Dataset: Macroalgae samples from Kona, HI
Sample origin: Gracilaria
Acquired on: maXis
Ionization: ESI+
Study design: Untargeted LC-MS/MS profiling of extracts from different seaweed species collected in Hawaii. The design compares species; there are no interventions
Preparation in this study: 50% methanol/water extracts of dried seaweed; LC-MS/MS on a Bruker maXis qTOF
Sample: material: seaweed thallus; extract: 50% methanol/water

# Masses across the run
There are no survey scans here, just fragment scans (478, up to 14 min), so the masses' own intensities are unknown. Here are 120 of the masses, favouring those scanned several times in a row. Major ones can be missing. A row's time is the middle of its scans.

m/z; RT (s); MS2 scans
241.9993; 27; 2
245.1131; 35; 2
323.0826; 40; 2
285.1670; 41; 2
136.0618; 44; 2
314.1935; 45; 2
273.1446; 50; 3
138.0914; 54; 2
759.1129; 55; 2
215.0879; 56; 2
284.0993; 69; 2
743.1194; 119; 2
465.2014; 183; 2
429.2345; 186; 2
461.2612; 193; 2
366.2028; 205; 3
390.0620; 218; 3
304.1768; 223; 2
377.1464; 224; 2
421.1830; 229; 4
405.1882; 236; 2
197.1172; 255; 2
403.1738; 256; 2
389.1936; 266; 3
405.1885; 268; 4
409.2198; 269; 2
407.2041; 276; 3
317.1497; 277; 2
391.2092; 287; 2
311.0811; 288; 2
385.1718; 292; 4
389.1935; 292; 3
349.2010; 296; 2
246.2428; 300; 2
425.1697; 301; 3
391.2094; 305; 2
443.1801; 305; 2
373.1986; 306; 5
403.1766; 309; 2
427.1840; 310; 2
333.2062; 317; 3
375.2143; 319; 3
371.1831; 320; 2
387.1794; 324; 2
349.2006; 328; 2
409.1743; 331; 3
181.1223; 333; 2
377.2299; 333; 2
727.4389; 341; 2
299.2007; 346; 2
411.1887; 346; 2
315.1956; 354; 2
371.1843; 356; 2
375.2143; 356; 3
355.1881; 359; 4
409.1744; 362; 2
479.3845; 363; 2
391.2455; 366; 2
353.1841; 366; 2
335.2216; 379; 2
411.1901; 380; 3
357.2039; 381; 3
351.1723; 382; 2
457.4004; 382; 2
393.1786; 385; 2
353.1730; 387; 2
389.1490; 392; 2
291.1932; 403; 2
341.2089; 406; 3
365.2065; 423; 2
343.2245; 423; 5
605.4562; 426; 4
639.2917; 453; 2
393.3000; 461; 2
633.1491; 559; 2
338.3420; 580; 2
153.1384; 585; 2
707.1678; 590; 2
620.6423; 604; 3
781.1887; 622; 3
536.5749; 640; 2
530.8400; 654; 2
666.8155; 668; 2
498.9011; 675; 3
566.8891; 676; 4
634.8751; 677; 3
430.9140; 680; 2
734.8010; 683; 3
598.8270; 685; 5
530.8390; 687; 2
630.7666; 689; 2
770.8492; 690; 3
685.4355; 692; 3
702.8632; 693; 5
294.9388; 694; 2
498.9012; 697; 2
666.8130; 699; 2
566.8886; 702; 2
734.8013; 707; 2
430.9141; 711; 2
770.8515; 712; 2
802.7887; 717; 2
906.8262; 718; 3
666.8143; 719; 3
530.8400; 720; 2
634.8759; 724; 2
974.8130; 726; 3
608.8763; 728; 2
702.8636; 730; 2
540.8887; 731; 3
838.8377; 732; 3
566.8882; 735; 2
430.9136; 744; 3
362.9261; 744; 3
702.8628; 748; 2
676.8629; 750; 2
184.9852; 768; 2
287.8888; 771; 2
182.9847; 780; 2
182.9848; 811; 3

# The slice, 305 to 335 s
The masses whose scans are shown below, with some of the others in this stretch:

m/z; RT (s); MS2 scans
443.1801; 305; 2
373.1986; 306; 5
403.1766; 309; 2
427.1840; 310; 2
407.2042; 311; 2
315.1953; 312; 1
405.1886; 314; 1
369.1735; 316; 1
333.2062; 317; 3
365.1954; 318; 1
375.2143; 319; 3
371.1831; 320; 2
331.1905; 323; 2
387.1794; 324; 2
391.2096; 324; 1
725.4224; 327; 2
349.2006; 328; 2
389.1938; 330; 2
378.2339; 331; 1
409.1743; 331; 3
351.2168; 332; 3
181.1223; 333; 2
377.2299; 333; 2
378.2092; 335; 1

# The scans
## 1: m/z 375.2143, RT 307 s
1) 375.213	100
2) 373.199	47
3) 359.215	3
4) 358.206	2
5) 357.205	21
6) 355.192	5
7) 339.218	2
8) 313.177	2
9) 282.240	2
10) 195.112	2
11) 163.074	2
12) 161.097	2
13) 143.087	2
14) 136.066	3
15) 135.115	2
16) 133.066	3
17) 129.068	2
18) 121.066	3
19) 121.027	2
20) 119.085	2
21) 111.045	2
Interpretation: Ion C20H32NaO5+, likely [M+Na]+ of C20H32O5; structure open.

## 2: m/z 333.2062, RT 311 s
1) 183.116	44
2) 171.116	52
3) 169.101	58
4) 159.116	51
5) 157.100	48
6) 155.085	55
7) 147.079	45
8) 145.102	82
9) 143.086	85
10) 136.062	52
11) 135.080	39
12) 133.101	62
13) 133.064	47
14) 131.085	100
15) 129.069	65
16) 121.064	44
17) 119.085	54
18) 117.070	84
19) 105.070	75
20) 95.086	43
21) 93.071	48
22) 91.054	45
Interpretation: Ion formula C20H29O4+; adduct and structure open. Estimated probability 1.00.
Peak assignments: m/z 171.116 C13H15+ | m/z 169.101 C13H13+ | m/z 155.085 C12H11+ | m/z 145.102 C11H13+ | m/z 143.086 C11H11+ | m/z 135.080 C9H11O+ | m/z 133.101 C10H13+ | m/z 133.064 C9H9O+ | m/z 131.085 C10H11+ | m/z 121.064 C8H9O+ | m/z 119.085 C9H11+ | m/z 117.070 C9H9+ | m/z 105.070 C8H9+ | m/z 95.086 C7H11+ | m/z 93.071 C7H9+ | m/z 91.054 C7H7+

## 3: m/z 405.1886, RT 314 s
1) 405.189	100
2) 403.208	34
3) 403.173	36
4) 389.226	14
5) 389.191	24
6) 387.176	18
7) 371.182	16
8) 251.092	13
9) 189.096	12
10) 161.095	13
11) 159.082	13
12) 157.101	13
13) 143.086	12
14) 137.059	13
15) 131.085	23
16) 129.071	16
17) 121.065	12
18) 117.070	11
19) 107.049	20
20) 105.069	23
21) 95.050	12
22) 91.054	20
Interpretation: Tentative composition C20H30NaO7+. Estimated probability 0.83.
Peak assignments: m/z 405.189 C20H30NaO7+ (precursor) | m/z 251.092 C13H15O5+ | m/z 157.101 C12H13+ | m/z 143.086 C11H11+ | m/z 137.059 C8H9O2+ | m/z 131.085 C10H11+ | m/z 129.071 C10H9+ | m/z 121.065 C8H9O+ | m/z 117.070 C9H9+ | m/z 107.049 C7H7O+ | m/z 105.069 C8H9+ | m/z 95.050 C6H7O+ | m/z 91.054 C7H7+

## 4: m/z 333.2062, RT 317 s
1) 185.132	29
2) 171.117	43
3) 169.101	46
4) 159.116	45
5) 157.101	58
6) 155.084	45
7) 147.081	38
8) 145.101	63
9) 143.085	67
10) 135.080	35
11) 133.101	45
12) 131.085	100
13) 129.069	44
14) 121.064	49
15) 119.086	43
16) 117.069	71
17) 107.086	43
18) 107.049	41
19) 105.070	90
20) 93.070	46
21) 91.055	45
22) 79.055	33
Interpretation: Ion formula C20H29O4+; adduct and structure open. Estimated probability 1.00.
Peak assignments: m/z 185.132 C14H17+ | m/z 171.117 C13H15+ | m/z 169.101 C13H13+ | m/z 157.101 C12H13+ | m/z 147.081 C10H11O+ | m/z 145.101 C11H13+ | m/z 143.085 C11H11+ | m/z 135.080 C9H11O+ | m/z 133.101 C10H13+ | m/z 131.085 C10H11+ | m/z 129.069 C10H9+ | m/z 121.064 C8H9O+ | m/z 119.086 C9H11+ | m/z 117.069 C9H9+ | m/z 107.086 C8H11+ | m/z 107.049 C7H7O+ | m/z 105.070 C8H9+ | m/z 93.070 C7H9+ | m/z 91.055 C7H7+ | m/z 79.055 C6H7+

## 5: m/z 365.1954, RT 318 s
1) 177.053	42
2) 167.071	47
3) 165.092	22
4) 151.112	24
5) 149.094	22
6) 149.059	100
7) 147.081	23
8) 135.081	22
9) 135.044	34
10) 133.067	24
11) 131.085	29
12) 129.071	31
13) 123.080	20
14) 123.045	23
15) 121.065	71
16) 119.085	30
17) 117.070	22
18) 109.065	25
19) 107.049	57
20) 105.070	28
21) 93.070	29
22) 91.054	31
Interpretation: Ion C20H29O6+, likely [M+H]+ of C20H28O6; structure open. Estimated probability 0.82.
Peak assignments: m/z 167.071 C9H11O3+ | m/z 165.092 C10H13O2+ | m/z 151.112 C10H15O+ | m/z 149.059 C9H9O2+ | m/z 147.081 C10H11O+ | m/z 135.081 C9H11O+ | m/z 135.044 C8H7O2+ | m/z 131.085 C10H11+ | m/z 129.071 C10H9+ | m/z 123.080 C8H11O+ | m/z 123.045 C7H7O2+ | m/z 121.065 C8H9O+ | m/z 119.085 C9H11+ | m/z 117.070 C9H9+ | m/z 109.065 C7H9O+ | m/z 107.049 C7H7O+ | m/z 105.070 C8H9+ | m/z 93.070 C7H9+ | m/z 91.054 C7H7+

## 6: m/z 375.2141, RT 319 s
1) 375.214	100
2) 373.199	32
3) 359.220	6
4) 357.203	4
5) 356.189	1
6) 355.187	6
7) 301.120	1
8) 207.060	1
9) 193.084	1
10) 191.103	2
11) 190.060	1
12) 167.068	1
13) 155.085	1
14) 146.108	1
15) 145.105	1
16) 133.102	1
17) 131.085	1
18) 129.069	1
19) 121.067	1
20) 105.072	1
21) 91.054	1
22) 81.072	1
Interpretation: Ion C20H32NaO5+, likely [M+Na]+ of C20H32O5; structure open.

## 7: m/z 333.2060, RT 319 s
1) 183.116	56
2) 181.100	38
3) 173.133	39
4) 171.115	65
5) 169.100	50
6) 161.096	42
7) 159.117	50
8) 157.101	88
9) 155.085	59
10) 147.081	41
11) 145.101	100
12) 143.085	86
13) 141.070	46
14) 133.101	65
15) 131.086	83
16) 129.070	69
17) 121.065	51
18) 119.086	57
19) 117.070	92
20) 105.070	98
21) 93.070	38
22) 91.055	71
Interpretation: Ion C20H29O4+, likely [M+H]+ of C20H28O4; structure open. Estimated probability 0.74.
Peak assignments: m/z 173.133 C13H17+ | m/z 161.096 C11H13O+ | m/z 159.117 C12H15+ | m/z 157.101 C12H13+ | m/z 155.085 C12H11+ | m/z 147.081 C10H11O+ | m/z 145.101 C11H13+ | m/z 143.085 C11H11+ | m/z 141.070 C11H9+ | m/z 133.101 C10H13+ | m/z 131.086 C10H11+ | m/z 129.070 C10H9+ | m/z 121.065 C8H9O+ | m/z 119.086 C9H11+ | m/z 117.070 C9H9+ | m/z 105.070 C8H9+ | m/z 93.070 C7H9+ | m/z 91.055 C7H7+

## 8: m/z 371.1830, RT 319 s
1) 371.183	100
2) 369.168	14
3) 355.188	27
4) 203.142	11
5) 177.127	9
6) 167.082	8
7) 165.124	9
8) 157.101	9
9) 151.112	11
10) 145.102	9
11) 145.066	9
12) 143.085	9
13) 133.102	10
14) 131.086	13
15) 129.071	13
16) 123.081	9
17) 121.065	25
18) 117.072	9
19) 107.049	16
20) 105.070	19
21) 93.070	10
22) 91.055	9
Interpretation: Tentative composition C20H28NaO5+. Estimated probability 0.81.
Peak assignments: m/z 371.183 C20H28NaO5+ (precursor) | m/z 177.127 C12H17O+ | m/z 165.124 C9H18NaO+ | m/z 157.101 C12H13+ | m/z 151.112 C10H15O+ | m/z 145.102 C11H13+ | m/z 145.066 C10H9O+ | m/z 143.085 C11H11+ | m/z 133.102 C10H13+ | m/z 131.086 C10H11+ | m/z 129.071 C10H9+ | m/z 123.081 C8H11O+ | m/z 121.065 C8H9O+ | m/z 107.049 C7H7O+ | m/z 105.070 C8H9+ | m/z 93.070 C7H9+ | m/z 91.055 C7H7+

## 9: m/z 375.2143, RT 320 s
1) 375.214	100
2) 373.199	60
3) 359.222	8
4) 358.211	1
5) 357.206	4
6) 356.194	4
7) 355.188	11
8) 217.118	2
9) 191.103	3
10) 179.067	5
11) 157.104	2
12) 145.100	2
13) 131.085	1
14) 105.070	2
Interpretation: Ion C20H32NaO5+, likely [M+Na]+ of C20H32O5; structure open.

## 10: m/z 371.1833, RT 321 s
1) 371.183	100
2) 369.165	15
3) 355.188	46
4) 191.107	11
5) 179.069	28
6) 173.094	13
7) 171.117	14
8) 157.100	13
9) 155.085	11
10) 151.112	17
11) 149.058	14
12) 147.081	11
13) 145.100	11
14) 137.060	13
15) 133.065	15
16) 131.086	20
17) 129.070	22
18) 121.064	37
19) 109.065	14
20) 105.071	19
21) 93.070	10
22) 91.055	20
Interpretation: Ion C20H28NaO5+, likely [M+Na]+ of C20H28O5; structure open. Estimated probability 0.82.
Peak assignments: m/z 371.183 C20H28NaO5+ (precursor) | m/z 191.107 C12H15O2+ | m/z 179.069 C8H12NaO3+ | m/z 173.094 C10H14NaO+ | m/z 171.117 C13H15+ | m/z 155.085 C12H11+ | m/z 151.112 C10H15O+ | m/z 149.058 C7H10NaO2+ | m/z 147.081 C10H11O+ | m/z 145.100 C11H13+ | m/z 137.060 C8H9O2+ | m/z 133.065 C9H9O+ | m/z 131.086 C10H11+ | m/z 129.070 C10H9+ | m/z 121.064 C8H9O+ | m/z 109.065 C7H9O+ | m/z 105.071 C8H9+ | m/z 93.070 C7H9+ | m/z 91.055 C7H7+

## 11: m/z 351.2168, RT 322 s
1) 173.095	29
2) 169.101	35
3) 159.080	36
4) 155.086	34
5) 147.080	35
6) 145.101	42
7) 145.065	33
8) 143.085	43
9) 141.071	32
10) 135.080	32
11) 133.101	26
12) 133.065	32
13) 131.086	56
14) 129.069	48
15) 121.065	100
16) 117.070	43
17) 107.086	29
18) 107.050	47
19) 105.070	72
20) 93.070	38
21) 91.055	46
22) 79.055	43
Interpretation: Ion formula C20H31O5+; adduct and structure open. Estimated probability 1.00.
Peak assignments: m/z 169.101 C13H13+ | m/z 155.086 C12H11+ | m/z 147.080 C10H11O+ | m/z 145.101 C11H13+ | m/z 145.065 C10H9O+ | m/z 143.085 C11H11+ | m/z 141.071 C11H9+ | m/z 135.080 C9H11O+ | m/z 133.101 C10H13+ | m/z 133.065 C9H9O+ | m/z 131.086 C10H11+ | m/z 129.069 C10H9+ | m/z 121.065 C8H9O+ | m/z 117.070 C9H9+ | m/z 107.086 C8H11+ | m/z 107.050 C7H7O+ | m/z 105.070 C8H9+ | m/z 93.070 C7H9+ | m/z 91.055 C7H7+ | m/z 79.055 C6H7+

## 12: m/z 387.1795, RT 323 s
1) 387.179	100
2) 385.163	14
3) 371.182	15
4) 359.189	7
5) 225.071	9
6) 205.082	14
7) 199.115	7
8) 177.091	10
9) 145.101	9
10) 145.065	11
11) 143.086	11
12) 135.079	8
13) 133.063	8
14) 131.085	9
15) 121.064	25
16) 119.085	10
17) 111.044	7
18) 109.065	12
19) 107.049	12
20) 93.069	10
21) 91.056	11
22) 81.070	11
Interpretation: Tentative composition C22H27O6+.

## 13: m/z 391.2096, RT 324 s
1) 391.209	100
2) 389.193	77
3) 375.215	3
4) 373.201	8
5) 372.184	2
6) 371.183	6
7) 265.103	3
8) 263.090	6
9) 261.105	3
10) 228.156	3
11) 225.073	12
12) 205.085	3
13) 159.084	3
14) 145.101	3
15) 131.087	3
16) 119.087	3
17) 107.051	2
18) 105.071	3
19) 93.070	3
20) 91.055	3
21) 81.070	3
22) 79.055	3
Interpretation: Ion C20H32NaO6+, likely [M+Na]+ of C20H32O6; structure open.

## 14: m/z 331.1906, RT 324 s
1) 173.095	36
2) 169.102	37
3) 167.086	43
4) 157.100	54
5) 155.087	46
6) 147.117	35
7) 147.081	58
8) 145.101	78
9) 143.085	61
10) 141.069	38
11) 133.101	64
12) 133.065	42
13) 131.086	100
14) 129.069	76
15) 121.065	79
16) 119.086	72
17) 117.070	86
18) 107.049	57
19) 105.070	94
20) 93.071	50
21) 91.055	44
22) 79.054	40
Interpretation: Ion formula C20H27O4+; adduct and structure open. Estimated probability 0.98.
Peak assignments: m/z 169.102 C13H13+ | m/z 167.086 C13H11+ | m/z 147.117 C11H15+ | m/z 147.081 C10H11O+ | m/z 145.101 C11H13+ | m/z 143.085 C11H11+ | m/z 141.069 C11H9+ | m/z 133.101 C10H13+ | m/z 133.065 C9H9O+ | m/z 131.086 C10H11+ | m/z 129.069 C10H9+ | m/z 121.065 C8H9O+ | m/z 119.086 C9H11+ | m/z 117.070 C9H9+ | m/z 107.049 C7H7O+ | m/z 105.070 C8H9+ | m/z 93.071 C7H9+ | m/z 91.055 C7H7+ | m/z 79.054 C6H7+

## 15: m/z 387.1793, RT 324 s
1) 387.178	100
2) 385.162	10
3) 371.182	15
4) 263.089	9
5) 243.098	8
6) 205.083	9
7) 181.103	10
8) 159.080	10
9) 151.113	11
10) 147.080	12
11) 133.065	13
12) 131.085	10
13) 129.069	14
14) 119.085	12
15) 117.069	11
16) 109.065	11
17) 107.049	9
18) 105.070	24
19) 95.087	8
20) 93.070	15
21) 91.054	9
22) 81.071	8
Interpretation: Small ions: 131.085 C10H11+, 119.085 C9H11+, 109.065 C7H9O+, 107.049 C7H7O+, 105.070 C8H9+, 93.070 C7H9+, 91.054 C7H7+. Commonly read as 91.054 (benzyl or tropylium), though other structures fit. No formula scored well. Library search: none.

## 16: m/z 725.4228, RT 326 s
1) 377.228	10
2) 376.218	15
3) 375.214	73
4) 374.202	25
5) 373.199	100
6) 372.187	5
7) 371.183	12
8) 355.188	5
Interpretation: Formula candidates: C40H62NaO10+ 0.31; C37H61N2O12+ 0.10. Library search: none.

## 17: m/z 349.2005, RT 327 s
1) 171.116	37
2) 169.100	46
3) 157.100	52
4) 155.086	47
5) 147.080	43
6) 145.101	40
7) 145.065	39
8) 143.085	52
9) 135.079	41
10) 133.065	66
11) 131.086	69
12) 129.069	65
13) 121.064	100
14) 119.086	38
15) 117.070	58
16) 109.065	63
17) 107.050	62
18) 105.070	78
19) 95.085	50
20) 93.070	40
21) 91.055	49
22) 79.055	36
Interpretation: Ion C20H29O5+, likely [M+H]+ of C20H28O5; structure open. Estimated probability 0.72.
Chance of each structure for C20H28O5 [M+H]+: 0.05 CCC=CCC1C(=O)C=CC1(CCCCC1CCC(=O)O1)OC(C)=O | 0.95 none of these
Peak assignments: m/z 171.116 C13H15+ | m/z 155.086 C12H11+ | m/z 145.101 C11H13+ | m/z 145.065 C10H9O+ | m/z 143.085 C11H11+ | m/z 133.065 C9H9O+ | m/z 131.086 C10H11+ | m/z 129.069 C10H9+ | m/z 121.064 C8H9O+ | m/z 119.086 C9H11+ | m/z 117.070 C9H9+ | m/z 109.065 C7H9O+ | m/z 107.050 C7H7O+ | m/z 105.070 C8H9+ | m/z 95.085 C7H11+ | m/z 93.070 C7H9+ | m/z 91.055 C7H7+

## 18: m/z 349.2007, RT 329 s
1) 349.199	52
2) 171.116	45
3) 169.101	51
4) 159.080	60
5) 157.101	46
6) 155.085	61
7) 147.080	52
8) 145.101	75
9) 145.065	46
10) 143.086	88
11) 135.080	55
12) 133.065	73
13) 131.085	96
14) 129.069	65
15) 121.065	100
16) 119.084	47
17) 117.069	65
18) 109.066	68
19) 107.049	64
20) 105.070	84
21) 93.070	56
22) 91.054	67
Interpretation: Small ions: 169.101 C13H13+, 157.101 C12H13+, 155.085 C12H11+, 145.101 C11H13+, 143.086 C11H11+, 121.065 C8H9O+, 109.066 C7H9O+, 107.049 C7H7O+, 105.070 C8H9+, 93.070 C7H9+, 91.054 C7H7+. Commonly read as 91.054 (benzyl or tropylium), though other structures fit. No formula scored well. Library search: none.

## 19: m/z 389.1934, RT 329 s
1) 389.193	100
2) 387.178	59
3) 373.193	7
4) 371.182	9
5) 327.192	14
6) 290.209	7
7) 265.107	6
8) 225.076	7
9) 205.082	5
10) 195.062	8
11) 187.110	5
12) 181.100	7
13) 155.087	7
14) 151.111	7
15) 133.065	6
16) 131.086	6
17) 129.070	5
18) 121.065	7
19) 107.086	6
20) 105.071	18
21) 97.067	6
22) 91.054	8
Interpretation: Tentative composition C20H30NaO6+.

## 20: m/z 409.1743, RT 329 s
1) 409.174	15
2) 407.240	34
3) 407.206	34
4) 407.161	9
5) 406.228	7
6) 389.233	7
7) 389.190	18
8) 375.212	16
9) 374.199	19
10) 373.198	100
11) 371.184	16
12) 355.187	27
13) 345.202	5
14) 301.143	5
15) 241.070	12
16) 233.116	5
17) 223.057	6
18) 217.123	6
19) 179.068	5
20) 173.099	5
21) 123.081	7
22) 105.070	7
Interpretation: Neutral losses: HCl to 373.198. Small ions: 105.070 C8H9+. No formula scored well. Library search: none.

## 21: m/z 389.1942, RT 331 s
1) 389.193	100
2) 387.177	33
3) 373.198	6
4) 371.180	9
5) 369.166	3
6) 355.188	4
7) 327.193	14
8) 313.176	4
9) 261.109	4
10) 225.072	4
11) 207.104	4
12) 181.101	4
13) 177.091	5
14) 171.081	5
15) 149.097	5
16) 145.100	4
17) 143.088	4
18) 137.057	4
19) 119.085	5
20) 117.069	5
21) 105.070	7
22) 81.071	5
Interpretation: Ion C20H30NaO6+, likely [M+Na]+ of C20H30O6; structure open.

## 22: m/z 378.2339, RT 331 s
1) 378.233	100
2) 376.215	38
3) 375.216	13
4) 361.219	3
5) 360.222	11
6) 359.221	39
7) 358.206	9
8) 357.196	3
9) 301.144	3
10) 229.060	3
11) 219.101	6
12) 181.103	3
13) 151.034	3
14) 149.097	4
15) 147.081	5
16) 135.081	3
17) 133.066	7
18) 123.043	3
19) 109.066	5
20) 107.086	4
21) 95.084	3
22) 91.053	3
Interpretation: Tentative composition C20H34NaO5+. The selected precursor is its M+1 isotope peak.

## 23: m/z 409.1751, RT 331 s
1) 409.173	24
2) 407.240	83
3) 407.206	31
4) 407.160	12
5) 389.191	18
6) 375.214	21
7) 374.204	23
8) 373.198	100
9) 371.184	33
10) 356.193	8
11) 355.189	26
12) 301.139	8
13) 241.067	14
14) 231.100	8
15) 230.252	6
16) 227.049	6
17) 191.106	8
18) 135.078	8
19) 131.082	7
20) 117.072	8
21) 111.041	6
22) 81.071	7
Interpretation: Neutral losses: HCl to 373.198. Small ions: 81.071 C6H9+. No formula scored well. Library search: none.

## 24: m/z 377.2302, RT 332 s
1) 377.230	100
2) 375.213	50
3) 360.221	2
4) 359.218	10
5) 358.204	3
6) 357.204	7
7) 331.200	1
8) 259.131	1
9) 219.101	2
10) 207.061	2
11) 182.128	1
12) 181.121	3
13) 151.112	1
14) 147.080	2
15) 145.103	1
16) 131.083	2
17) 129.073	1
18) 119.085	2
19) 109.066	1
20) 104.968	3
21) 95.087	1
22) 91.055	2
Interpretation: Ion C20H34NaO5+, likely [M+Na]+ of C20H34O5; structure open.

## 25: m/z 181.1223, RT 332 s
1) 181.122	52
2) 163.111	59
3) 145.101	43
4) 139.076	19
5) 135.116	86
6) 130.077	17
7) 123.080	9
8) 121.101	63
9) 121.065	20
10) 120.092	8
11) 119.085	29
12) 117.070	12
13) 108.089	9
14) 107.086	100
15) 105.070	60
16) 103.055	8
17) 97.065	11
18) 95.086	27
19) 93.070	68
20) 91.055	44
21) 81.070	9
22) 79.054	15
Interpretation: Formula C11H16O2, ion [M+H]+. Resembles Dihydroactinidiolide (CC1(C)CCCC2(C)OC(=O)C=C12) but not peak for peak; possibly an isomer.
Peak assignments: m/z 181.122 C11H17O2+ (precursor) | m/z 163.111 C11H15O+ (loss of H2O) | m/z 145.101 C11H13+ (loss of 2 H2O) | m/z 139.076 C8H11O2+ (loss of C3H6) | m/z 135.116 C10H15+ (loss of CH2O2) | m/z 123.080 C8H11O+ (loss of C3H6O) | m/z 121.101 C9H13+ (loss of C2H4O2) | m/z 121.065 C8H9O+ (loss of C3H8O) | m/z 119.085 C9H11+ (loss of C2H6O2) | m/z 117.070 C9H9+ | m/z 107.086 C8H11+ (loss of C3H6O2) | m/z 105.070 C8H9+ (loss of C3H8O2) | m/z 103.055 C8H7+ | m/z 97.065 C6H9O+ (loss of C5H8O) | m/z 95.086 C7H11+ (loss of C4H6O2) | m/z 93.070 C7H9+ (loss of C4H8O2) | m/z 91.055 C7H7+ (loss of C4H10O2) | m/z 81.070 C6H9+ | m/z 79.054 C6H7+

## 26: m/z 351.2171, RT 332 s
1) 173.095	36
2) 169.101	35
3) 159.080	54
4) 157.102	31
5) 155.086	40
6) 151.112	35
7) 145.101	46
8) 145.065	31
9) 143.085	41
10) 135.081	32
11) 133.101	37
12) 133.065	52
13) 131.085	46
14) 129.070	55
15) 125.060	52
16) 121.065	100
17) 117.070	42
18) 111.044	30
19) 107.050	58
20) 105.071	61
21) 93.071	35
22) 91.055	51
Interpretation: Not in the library, but it fragments like Hydrocortisone (CC12CCC(=O)C=C1CCC1C2C(O)CC2(C)C1CCC2(O)C(=O)CO) offset by -12.0000 = -C. Likely C20H30O5, observed as [M+H]+. Treat the relationship as a lead only.
Peak assignments: m/z 169.101 C13H13+ | m/z 159.080 C11H11O+ | m/z 157.102 C12H13+ | m/z 155.086 C12H11+ | m/z 151.112 C10H15O+ | m/z 145.101 C11H13+ | m/z 145.065 C10H9O+ | m/z 143.085 C11H11+ | m/z 135.081 C9H11O+ | m/z 133.101 C10H13+ | m/z 133.065 C9H9O+ | m/z 131.085 C10H11+ | m/z 129.070 C10H9+ | m/z 121.065 C8H9O+ | m/z 117.070 C9H9+ | m/z 107.050 C7H7O+ | m/z 105.071 C8H9+ | m/z 93.071 C7H9+ | m/z 91.055 C7H7+

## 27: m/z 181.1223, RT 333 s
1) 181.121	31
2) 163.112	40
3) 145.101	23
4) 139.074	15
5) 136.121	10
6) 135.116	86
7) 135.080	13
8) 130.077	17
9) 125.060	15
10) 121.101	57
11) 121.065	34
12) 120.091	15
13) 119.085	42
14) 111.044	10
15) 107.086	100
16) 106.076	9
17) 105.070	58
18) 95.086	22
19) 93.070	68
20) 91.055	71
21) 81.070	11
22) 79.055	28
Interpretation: Ion C11H17O2+, likely [M+H]+ of C11H16O2; structure open. Estimated probability 0.98.
Chance of each structure for C11H16O2 [M+H]+: 0.14 Dihydroactinidiolide, CC1(C)CCCC2(C)OC(=O)C=C12 | 0.86 none of these
Peak assignments: m/z 181.121 C11H17O2+ (precursor) | m/z 163.112 C11H15O+ (loss of H2O) | m/z 145.101 C11H13+ (loss of 2 H2O) | m/z 135.116 C10H15+ (loss of CH2O2) | m/z 135.080 C9H11O+ (loss of C2H6O) | m/z 130.077 C10H10+• | m/z 125.060 C7H9O2+ (loss of C4H8) | m/z 121.101 C9H13+ (loss of C2H4O2) | m/z 121.065 C8H9O+ (loss of C3H8O) | m/z 119.085 C9H11+ (loss of C2H6O2) | m/z 111.044 C6H7O2+ (loss of C5H10) | m/z 107.086 C8H11+ (loss of C3H6O2) | m/z 105.070 C8H9+ (loss of C3H8O2) | m/z 95.086 C7H11+ (loss of C4H6O2) | m/z 93.070 C7H9+ (loss of C4H8O2) | m/z 91.055 C7H7+ (loss of C4H10O2) | m/z 81.070 C6H9+ | m/z 79.055 C6H7+

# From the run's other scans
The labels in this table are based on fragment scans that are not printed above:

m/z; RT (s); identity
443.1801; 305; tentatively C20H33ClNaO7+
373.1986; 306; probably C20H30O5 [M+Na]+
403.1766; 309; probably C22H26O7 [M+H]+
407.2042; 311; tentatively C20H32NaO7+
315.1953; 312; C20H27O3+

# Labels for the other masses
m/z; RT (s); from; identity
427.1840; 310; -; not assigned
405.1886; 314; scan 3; tentatively C20H30NaO7+
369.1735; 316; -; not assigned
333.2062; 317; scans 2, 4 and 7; probably C20H28O4 [M+H]+
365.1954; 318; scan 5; probably C20H28O6 [M+H]+
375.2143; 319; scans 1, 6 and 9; probably C20H32O5 [M+Na]+
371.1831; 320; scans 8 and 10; probably C20H28O5 [M+Na]+
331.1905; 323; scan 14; C20H27O4+
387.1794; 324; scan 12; tentatively C22H27O6+
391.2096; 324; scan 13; probably C20H32O6 [M+Na]+
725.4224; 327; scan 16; not assigned
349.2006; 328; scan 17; probably C20H28O5 [M+H]+
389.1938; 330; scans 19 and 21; probably C20H30O6 [M+Na]+
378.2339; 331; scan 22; perhaps an isotope peak of C20H34NaO5+
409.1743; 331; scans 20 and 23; not assigned
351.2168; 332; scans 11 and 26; probably C20H30O5 [M+H]+
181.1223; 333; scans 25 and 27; tentatively Dihydroactinidiolide or an isomer, C11H16O2 [M+H]+
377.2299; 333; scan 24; probably C20H34O5 [M+Na]+
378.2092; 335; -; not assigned